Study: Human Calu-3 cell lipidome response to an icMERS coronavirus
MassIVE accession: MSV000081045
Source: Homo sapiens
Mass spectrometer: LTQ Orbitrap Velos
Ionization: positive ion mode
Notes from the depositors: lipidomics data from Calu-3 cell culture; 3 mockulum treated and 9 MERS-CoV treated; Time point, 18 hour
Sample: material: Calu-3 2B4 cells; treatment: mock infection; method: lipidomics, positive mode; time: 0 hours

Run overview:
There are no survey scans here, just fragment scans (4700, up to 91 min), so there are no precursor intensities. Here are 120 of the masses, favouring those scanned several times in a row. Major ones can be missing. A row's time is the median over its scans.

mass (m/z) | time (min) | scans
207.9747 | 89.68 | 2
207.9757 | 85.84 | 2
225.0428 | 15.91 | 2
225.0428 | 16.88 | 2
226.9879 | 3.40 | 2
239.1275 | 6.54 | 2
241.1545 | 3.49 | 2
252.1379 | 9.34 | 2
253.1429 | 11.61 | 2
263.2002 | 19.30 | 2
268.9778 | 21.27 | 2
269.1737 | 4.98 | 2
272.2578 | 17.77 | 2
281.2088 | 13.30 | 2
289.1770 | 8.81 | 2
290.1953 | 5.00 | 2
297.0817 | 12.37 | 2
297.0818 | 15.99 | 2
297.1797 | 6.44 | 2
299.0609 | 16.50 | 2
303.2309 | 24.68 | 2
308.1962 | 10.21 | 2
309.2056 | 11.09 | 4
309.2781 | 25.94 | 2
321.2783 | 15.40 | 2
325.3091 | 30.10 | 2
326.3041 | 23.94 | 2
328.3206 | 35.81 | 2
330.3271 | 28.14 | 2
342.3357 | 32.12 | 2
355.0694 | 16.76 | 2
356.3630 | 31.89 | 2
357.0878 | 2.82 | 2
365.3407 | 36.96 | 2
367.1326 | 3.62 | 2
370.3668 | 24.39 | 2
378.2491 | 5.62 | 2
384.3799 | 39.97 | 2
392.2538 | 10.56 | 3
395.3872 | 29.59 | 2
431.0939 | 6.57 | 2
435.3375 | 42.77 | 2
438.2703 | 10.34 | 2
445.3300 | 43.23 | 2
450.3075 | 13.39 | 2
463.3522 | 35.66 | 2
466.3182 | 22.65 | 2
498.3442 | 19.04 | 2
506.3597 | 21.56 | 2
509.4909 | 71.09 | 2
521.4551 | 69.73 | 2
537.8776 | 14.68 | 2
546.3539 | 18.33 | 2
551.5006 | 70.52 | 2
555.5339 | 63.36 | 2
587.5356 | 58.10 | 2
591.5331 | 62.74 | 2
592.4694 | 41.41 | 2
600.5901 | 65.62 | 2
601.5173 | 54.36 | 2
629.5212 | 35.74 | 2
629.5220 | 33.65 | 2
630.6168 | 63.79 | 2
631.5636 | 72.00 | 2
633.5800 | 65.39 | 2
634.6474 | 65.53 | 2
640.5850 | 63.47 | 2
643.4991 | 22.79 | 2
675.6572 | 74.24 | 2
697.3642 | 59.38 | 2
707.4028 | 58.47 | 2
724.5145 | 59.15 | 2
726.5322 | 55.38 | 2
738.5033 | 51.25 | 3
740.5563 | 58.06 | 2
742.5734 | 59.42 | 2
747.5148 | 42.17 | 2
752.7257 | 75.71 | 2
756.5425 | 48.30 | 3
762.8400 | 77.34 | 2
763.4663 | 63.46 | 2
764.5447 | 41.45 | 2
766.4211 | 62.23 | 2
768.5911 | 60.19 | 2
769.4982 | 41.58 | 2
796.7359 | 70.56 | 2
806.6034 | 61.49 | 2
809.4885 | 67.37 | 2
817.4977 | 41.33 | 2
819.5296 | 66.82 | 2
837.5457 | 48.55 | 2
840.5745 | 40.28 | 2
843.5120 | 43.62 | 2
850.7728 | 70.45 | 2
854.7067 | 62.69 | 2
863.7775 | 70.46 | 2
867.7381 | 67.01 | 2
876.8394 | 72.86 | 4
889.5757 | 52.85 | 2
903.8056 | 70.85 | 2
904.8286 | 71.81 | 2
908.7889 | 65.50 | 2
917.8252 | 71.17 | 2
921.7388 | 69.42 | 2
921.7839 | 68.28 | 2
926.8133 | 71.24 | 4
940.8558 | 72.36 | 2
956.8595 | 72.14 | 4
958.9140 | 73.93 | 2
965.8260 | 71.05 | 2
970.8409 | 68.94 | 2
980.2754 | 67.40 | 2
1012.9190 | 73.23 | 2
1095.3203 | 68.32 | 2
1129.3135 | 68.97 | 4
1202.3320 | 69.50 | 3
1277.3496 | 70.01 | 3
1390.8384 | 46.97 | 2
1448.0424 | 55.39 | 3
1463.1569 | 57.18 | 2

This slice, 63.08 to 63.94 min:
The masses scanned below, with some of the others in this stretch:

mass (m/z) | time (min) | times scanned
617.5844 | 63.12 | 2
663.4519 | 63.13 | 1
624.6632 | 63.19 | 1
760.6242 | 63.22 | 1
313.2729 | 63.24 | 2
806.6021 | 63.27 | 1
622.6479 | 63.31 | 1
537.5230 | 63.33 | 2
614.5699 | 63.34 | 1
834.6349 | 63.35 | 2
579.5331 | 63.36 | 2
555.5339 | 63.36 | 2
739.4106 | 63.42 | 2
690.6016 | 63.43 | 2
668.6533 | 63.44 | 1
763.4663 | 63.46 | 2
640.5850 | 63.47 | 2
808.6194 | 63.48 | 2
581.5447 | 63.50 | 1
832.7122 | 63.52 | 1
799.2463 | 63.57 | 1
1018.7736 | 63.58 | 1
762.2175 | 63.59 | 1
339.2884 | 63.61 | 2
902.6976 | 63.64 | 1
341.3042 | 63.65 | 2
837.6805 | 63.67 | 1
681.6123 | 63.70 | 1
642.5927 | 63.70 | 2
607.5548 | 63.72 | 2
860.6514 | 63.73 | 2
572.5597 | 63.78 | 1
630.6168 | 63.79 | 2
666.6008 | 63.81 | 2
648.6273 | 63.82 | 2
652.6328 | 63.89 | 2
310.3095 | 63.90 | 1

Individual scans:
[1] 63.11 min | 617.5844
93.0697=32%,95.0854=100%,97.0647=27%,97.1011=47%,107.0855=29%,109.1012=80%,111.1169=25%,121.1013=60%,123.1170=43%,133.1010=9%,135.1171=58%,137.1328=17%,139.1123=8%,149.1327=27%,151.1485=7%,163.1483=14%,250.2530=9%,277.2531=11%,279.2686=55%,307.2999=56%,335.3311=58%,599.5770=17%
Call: Tentative composition C41H77O3+. This scan alone may not settle the call. Confidence 0.75.
Peaks:
  599.5770: C41H75O2+ (H2O lost)
  335.3311: C23H43O+
  307.2999: C21H39O+
  279.2686: C19H35O+
  277.2531: C19H33O+
  163.1483: C12H19+
  151.1485: C11H19+
  149.1327: C11H17+
  139.1123: C9H15O+
  137.1328: C10H17+
  135.1171: C10H15+
  133.1010: C10H13+
  123.1170: C9H15+
  121.1013: C9H13+
  111.1169: C8H15+
  109.1012: C8H13+
  107.0855: C8H11+
  97.1011: C7H13+
  97.0647: C6H9O+
  95.0854: C7H11+
  93.0697: C7H9+

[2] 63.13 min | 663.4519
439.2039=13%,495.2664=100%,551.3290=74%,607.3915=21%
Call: [M+H]+ of C42H63O4P; probably Tris(2,4-di-tert-butylphenyl)phosphate, CC(C)(C)c1ccc(OP(=O)(Oc2ccc(C(C)(C)C)cc2C(C)(C)C)Oc2ccc(C(C)(C)C)cc2C(C)(C)C)c(C(C)(C)C)c1 or a near isomer. Confidence 0.75. Class: Organic phosphoric acids and derivatives.
Peaks:
  607.3915: C38H56O4P+ (C4H8 lost)
  551.3290: C34H48O4P+ (C8H16 lost)
  495.2664: C30H40O4P+ (C12H24 lost)
  439.2039: C26H32O4P+
Structure candidates for C42H63O4P [M+H]+, most likely first:
  Tris(2,4-di-tert-butylphenyl)phosphate, CC(C)(C)c1ccc(OP(=O)(Oc2ccc(C(C)(C)C)cc2C(C)(C)C)Oc2ccc(C(C)(C)C)cc2C(C)(C)C)c(C(C)(C)C)c1 (0.40)
  tris(3,5-ditert-butylphenyl) phosphate, CC(C)(C)c1cc(OP(=O)(Oc2cc(C(C)(C)C)cc(C(C)(C)C)c2)Oc2cc(C(C)(C)C)cc(C(C)(C)C)c2)cc(C(C)(C)C)c1 (0.04)
  other (0.56)

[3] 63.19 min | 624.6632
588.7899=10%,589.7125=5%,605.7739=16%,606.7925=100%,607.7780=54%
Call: Composition C41H86NO2+; not identified further. This scan alone may not settle the call.

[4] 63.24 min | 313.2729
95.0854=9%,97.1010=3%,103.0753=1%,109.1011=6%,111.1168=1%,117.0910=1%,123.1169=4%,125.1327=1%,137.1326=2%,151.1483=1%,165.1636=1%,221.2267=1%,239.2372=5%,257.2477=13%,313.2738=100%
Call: Composition C19H37O3+; not identified further. Confidence 1.00. Class: Glycerolipids.
Peaks:
  313.2738: C19H37O3+ precursor
  257.2477: C16H33O2+ (C3H4O lost)
  239.2372: C16H31O+ (C3H6O2 lost)
  221.2267: C16H29+ (C3H8O3 lost)
  165.1636: C12H21+ (C7H16O3 lost)
  151.1483: C11H19+ (C8H18O3 lost)
  137.1326: C10H17+ (C9H20O3 lost)
  125.1327: C9H17+ (C10H20O3 lost)
  123.1169: C9H15+ (C10H22O3 lost)
  117.0910: C6H13O2+ (C13H24O lost)
  111.1168: C8H15+
  109.1011: C8H13+
  103.0753: C5H11O2+
  97.1010: C7H13+
  95.0854: C7H11+

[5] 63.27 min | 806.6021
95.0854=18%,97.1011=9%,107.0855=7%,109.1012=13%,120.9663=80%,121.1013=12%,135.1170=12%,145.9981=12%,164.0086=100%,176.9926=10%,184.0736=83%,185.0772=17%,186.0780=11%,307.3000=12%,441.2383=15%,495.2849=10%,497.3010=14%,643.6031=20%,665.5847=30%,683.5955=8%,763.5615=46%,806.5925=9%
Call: Tentative composition C45H86NNaO7P+. Confidence 0.65. Class: Glycerophospholipids.
Peaks:
  763.5615: C43H81NaO7P+ (C2H5N lost)
  683.5955: C43H80NaO4+ (C2H6NO3P lost)
  665.5847: C43H78NaO3+ (C2H8NO4P lost)
  495.2849: C25H45NaO6P+
  307.3000: C21H39O+
  176.9926: C3H7NaO5P+
  164.0086: C2H8NNaO4P+
  145.9981: C2H6NNaO3P+
  135.1170: C10H15+
  121.1013: C9H13+
  109.1012: C8H13+
  107.0855: C8H11+
  97.1011: C7H13+
  95.0854: C7H11+

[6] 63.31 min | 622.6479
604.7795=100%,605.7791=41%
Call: Composition C41H84NO2+; not identified further. This scan alone may not settle the call.

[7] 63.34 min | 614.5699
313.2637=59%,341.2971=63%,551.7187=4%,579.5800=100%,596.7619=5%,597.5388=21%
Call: Tentative composition C37H76NO5+. This scan alone may not settle the call. Much of the strong signal is not assigned to this ion.

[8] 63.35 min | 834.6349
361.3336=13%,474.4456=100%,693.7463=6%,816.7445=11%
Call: C49H89NO7P+; most likely C49H88NO7P as [M+H]+. No structure assigned. This scan alone may not settle the call. Confidence 0.72.
Peaks:
  361.3336: C24H43NO+•

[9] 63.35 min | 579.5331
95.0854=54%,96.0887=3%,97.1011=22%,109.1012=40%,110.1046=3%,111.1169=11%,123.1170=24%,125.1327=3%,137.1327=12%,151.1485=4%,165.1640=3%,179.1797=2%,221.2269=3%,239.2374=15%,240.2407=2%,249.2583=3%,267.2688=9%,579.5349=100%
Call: Tentative composition C37H71O4+.
Peaks:
  579.5349: C37H71O4+ precursor
  267.2688: C18H35O+
  249.2583: C18H33+
  239.2374: C16H31O+
  221.2269: C16H29+
  165.1640: C12H21+
  151.1485: C11H19+
  137.1327: C10H17+
  125.1327: C9H17+
  123.1170: C9H15+
  111.1169: C8H15+
  109.1012: C8H13+
  97.1011: C7H13+
  95.0854: C7H11+

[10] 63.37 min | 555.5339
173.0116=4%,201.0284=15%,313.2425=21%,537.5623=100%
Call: Tentative composition C35H71O4+. This scan alone may not settle the call. Much of the strong signal is not assigned to this ion.

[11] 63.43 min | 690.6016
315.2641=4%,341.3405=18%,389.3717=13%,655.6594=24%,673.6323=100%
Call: Reads as inorganic or metal-containing ion. Confidence 0.80.

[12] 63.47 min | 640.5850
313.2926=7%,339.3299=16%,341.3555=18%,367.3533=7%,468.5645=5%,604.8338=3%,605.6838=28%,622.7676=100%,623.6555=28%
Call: Tentative composition C39H78NO5+. This scan alone may not settle the call. Much of the strong signal is not assigned to this ion.

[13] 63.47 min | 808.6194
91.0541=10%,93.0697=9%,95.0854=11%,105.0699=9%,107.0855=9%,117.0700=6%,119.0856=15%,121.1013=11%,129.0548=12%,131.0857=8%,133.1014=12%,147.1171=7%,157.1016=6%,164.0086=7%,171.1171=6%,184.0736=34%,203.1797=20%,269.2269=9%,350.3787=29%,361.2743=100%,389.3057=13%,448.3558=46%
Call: Composition C47H87NO7P+; not identified further. Confidence 0.99. Class: Glycerophospholipids.
Peaks:
  448.3558: C24H51NO4P+
  389.3057: C25H41O3+
  361.2743: C23H37O3+
  350.3787: C24H48N+
  269.2269: C20H29+
  203.1797: C15H23+
  184.0736: C5H15NO4P+
  171.1171: C13H15+
  157.1016: C12H13+
  147.1171: C11H15+
  133.1014: C10H13+
  131.0857: C10H11+
  129.0548: C6H9O3+
  121.1013: C9H13+
  119.0856: C9H11+
  117.0700: C9H9+
  107.0855: C8H11+
  105.0699: C8H9+
  95.0854: C7H11+
  93.0697: C7H9+
  91.0541: C7H7+

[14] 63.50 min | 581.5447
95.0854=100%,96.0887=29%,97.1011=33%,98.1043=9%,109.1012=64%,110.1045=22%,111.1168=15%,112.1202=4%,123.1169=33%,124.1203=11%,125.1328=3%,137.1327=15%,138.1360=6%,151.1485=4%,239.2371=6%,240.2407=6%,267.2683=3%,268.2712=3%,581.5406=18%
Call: Reads as inorganic or metal-containing ion. This scan alone may not settle the call. Confidence 0.53.

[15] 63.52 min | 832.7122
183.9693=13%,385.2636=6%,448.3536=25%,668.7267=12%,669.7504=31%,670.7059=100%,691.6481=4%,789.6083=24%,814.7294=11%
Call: Tentative composition C48H96NO9+. What was isolated is the M+2 isotope of that ion.

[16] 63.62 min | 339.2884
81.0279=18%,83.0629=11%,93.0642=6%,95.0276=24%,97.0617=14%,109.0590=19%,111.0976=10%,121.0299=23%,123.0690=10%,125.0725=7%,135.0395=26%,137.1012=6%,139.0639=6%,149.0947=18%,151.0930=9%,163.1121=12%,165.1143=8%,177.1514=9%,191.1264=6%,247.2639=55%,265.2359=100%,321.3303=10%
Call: Composition C21H39O3+; not identified further. This scan alone may not settle the call. Much of the strong signal is not assigned to this ion.

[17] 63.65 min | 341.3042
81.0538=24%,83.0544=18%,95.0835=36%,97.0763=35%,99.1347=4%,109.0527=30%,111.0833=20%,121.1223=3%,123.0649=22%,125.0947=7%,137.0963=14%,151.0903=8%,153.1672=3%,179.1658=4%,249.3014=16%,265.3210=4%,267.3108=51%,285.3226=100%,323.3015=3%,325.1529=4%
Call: Composition C21H41O3+; not identified further. This scan alone may not settle the call. Much of the strong signal is not assigned to this ion.

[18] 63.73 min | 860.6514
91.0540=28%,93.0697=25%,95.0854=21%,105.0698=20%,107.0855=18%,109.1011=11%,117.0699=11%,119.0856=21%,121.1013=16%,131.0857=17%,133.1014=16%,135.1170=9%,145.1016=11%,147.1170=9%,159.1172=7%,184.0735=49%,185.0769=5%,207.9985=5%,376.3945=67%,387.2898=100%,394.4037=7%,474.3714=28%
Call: Composition C51H91NO7P+; not identified further. Confidence 0.93. Class: Glycerophospholipids.
Peaks:
  474.3714: C26H53NO4P+
  394.4037: C26H52NO+
  387.2898: C25H39O3+
  376.3945: C26H50N+
  184.0735: C5H15NO4P+
  159.1172: C12H15+
  147.1170: C11H15+
  145.1016: C11H13+
  135.1170: C10H15+
  133.1014: C10H13+
  131.0857: C10H11+
  121.1013: C9H13+
  119.0856: C9H11+
  117.0699: C9H9+
  109.1011: C8H13+
  107.0855: C8H11+
  105.0698: C8H9+
  95.0854: C7H11+
  93.0697: C7H9+
  91.0540: C7H7+

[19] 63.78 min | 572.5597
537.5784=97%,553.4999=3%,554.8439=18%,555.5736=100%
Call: Reads as inorganic or metal-containing ion. Confidence 0.65.

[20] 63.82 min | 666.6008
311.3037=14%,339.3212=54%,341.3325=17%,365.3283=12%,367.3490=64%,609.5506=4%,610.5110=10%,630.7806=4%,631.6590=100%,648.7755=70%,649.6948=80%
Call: Tentative composition C41H80NO5+. This scan alone may not settle the call. Much of the strong signal is not assigned to this ion.

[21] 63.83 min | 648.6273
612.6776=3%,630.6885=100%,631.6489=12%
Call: Composition C42H82NO3+; not identified further. This scan alone may not settle the call. Much of the strong signal is not assigned to this ion.

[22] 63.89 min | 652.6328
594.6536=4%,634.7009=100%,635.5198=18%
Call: Reads as inorganic or metal-containing ion. Confidence 0.65.

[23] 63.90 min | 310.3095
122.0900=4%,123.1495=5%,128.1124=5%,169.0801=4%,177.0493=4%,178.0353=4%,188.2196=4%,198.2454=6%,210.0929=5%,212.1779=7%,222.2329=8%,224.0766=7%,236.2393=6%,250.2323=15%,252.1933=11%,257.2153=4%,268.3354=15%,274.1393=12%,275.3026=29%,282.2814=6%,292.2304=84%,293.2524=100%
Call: Tentative composition C20H40NO+.

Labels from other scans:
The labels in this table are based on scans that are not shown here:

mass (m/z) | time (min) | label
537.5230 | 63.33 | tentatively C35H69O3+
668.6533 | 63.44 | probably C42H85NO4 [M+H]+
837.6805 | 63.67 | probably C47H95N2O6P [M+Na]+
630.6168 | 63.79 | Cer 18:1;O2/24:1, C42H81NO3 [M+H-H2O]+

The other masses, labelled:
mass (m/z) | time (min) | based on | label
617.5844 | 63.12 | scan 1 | tentatively C41H77O3+
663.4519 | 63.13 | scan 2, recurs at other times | likely Tris(2,4-di-tert-butylphenyl)phosphate or an isomer, C42H63O4P [M+H]+, usually a lab contaminant (perhaps background, or a peak's tail)
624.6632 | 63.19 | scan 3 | probably C41H86NO2+
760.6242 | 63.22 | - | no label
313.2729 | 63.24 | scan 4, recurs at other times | C19H37O3+ (perhaps background, or a peak's tail)
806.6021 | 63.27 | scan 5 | tentatively C45H86NNaO7P+
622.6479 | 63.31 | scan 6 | probably C41H84NO2+
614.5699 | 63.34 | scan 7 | tentatively C37H76NO5+ (the spectrum may be mixed)
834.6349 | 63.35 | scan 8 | probably C49H88NO7P [M+H]+
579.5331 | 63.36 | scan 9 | tentatively C37H71O4+
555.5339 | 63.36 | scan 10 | tentatively C35H71O4+ (the spectrum may be mixed)
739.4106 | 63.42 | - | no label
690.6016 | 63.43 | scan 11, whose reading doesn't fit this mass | no label
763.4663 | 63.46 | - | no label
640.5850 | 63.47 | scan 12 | tentatively C39H78NO5+ (the spectrum may be mixed)
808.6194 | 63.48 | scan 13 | C47H87NO7P+
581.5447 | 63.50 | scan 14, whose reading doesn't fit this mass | no label
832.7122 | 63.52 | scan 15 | perhaps an isotope peak of C48H96NO9+
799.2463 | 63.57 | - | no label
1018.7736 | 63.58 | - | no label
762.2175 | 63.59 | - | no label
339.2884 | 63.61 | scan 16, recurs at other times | probably C21H39O3+ (the spectrum may be mixed) (perhaps background, or a peak's tail)
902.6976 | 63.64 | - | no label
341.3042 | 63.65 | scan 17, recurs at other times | probably C21H41O3+ (the spectrum may be mixed) (perhaps background, or a peak's tail)
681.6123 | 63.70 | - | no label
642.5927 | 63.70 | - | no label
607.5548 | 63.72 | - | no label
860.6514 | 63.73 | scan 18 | C51H91NO7P+
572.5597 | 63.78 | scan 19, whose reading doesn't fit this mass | no label
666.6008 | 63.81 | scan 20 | tentatively C41H80NO5+ (the spectrum may be mixed)
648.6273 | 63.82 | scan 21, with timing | probably [M+H]+ of the molecule that gives 630.6168 (Cer 18:1;O2/24:1)
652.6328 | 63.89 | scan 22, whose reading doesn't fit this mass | no label
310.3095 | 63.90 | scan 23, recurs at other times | tentatively C20H40NO+ (perhaps background, or a peak's tail)

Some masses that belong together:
- At 63.79 min, 2 masses probably come from one molecule, Cer 18:1;O2/24:1 (C42H81NO3): 630.6168 [M+H-H2O]+ and 648.6273 [M+H]+.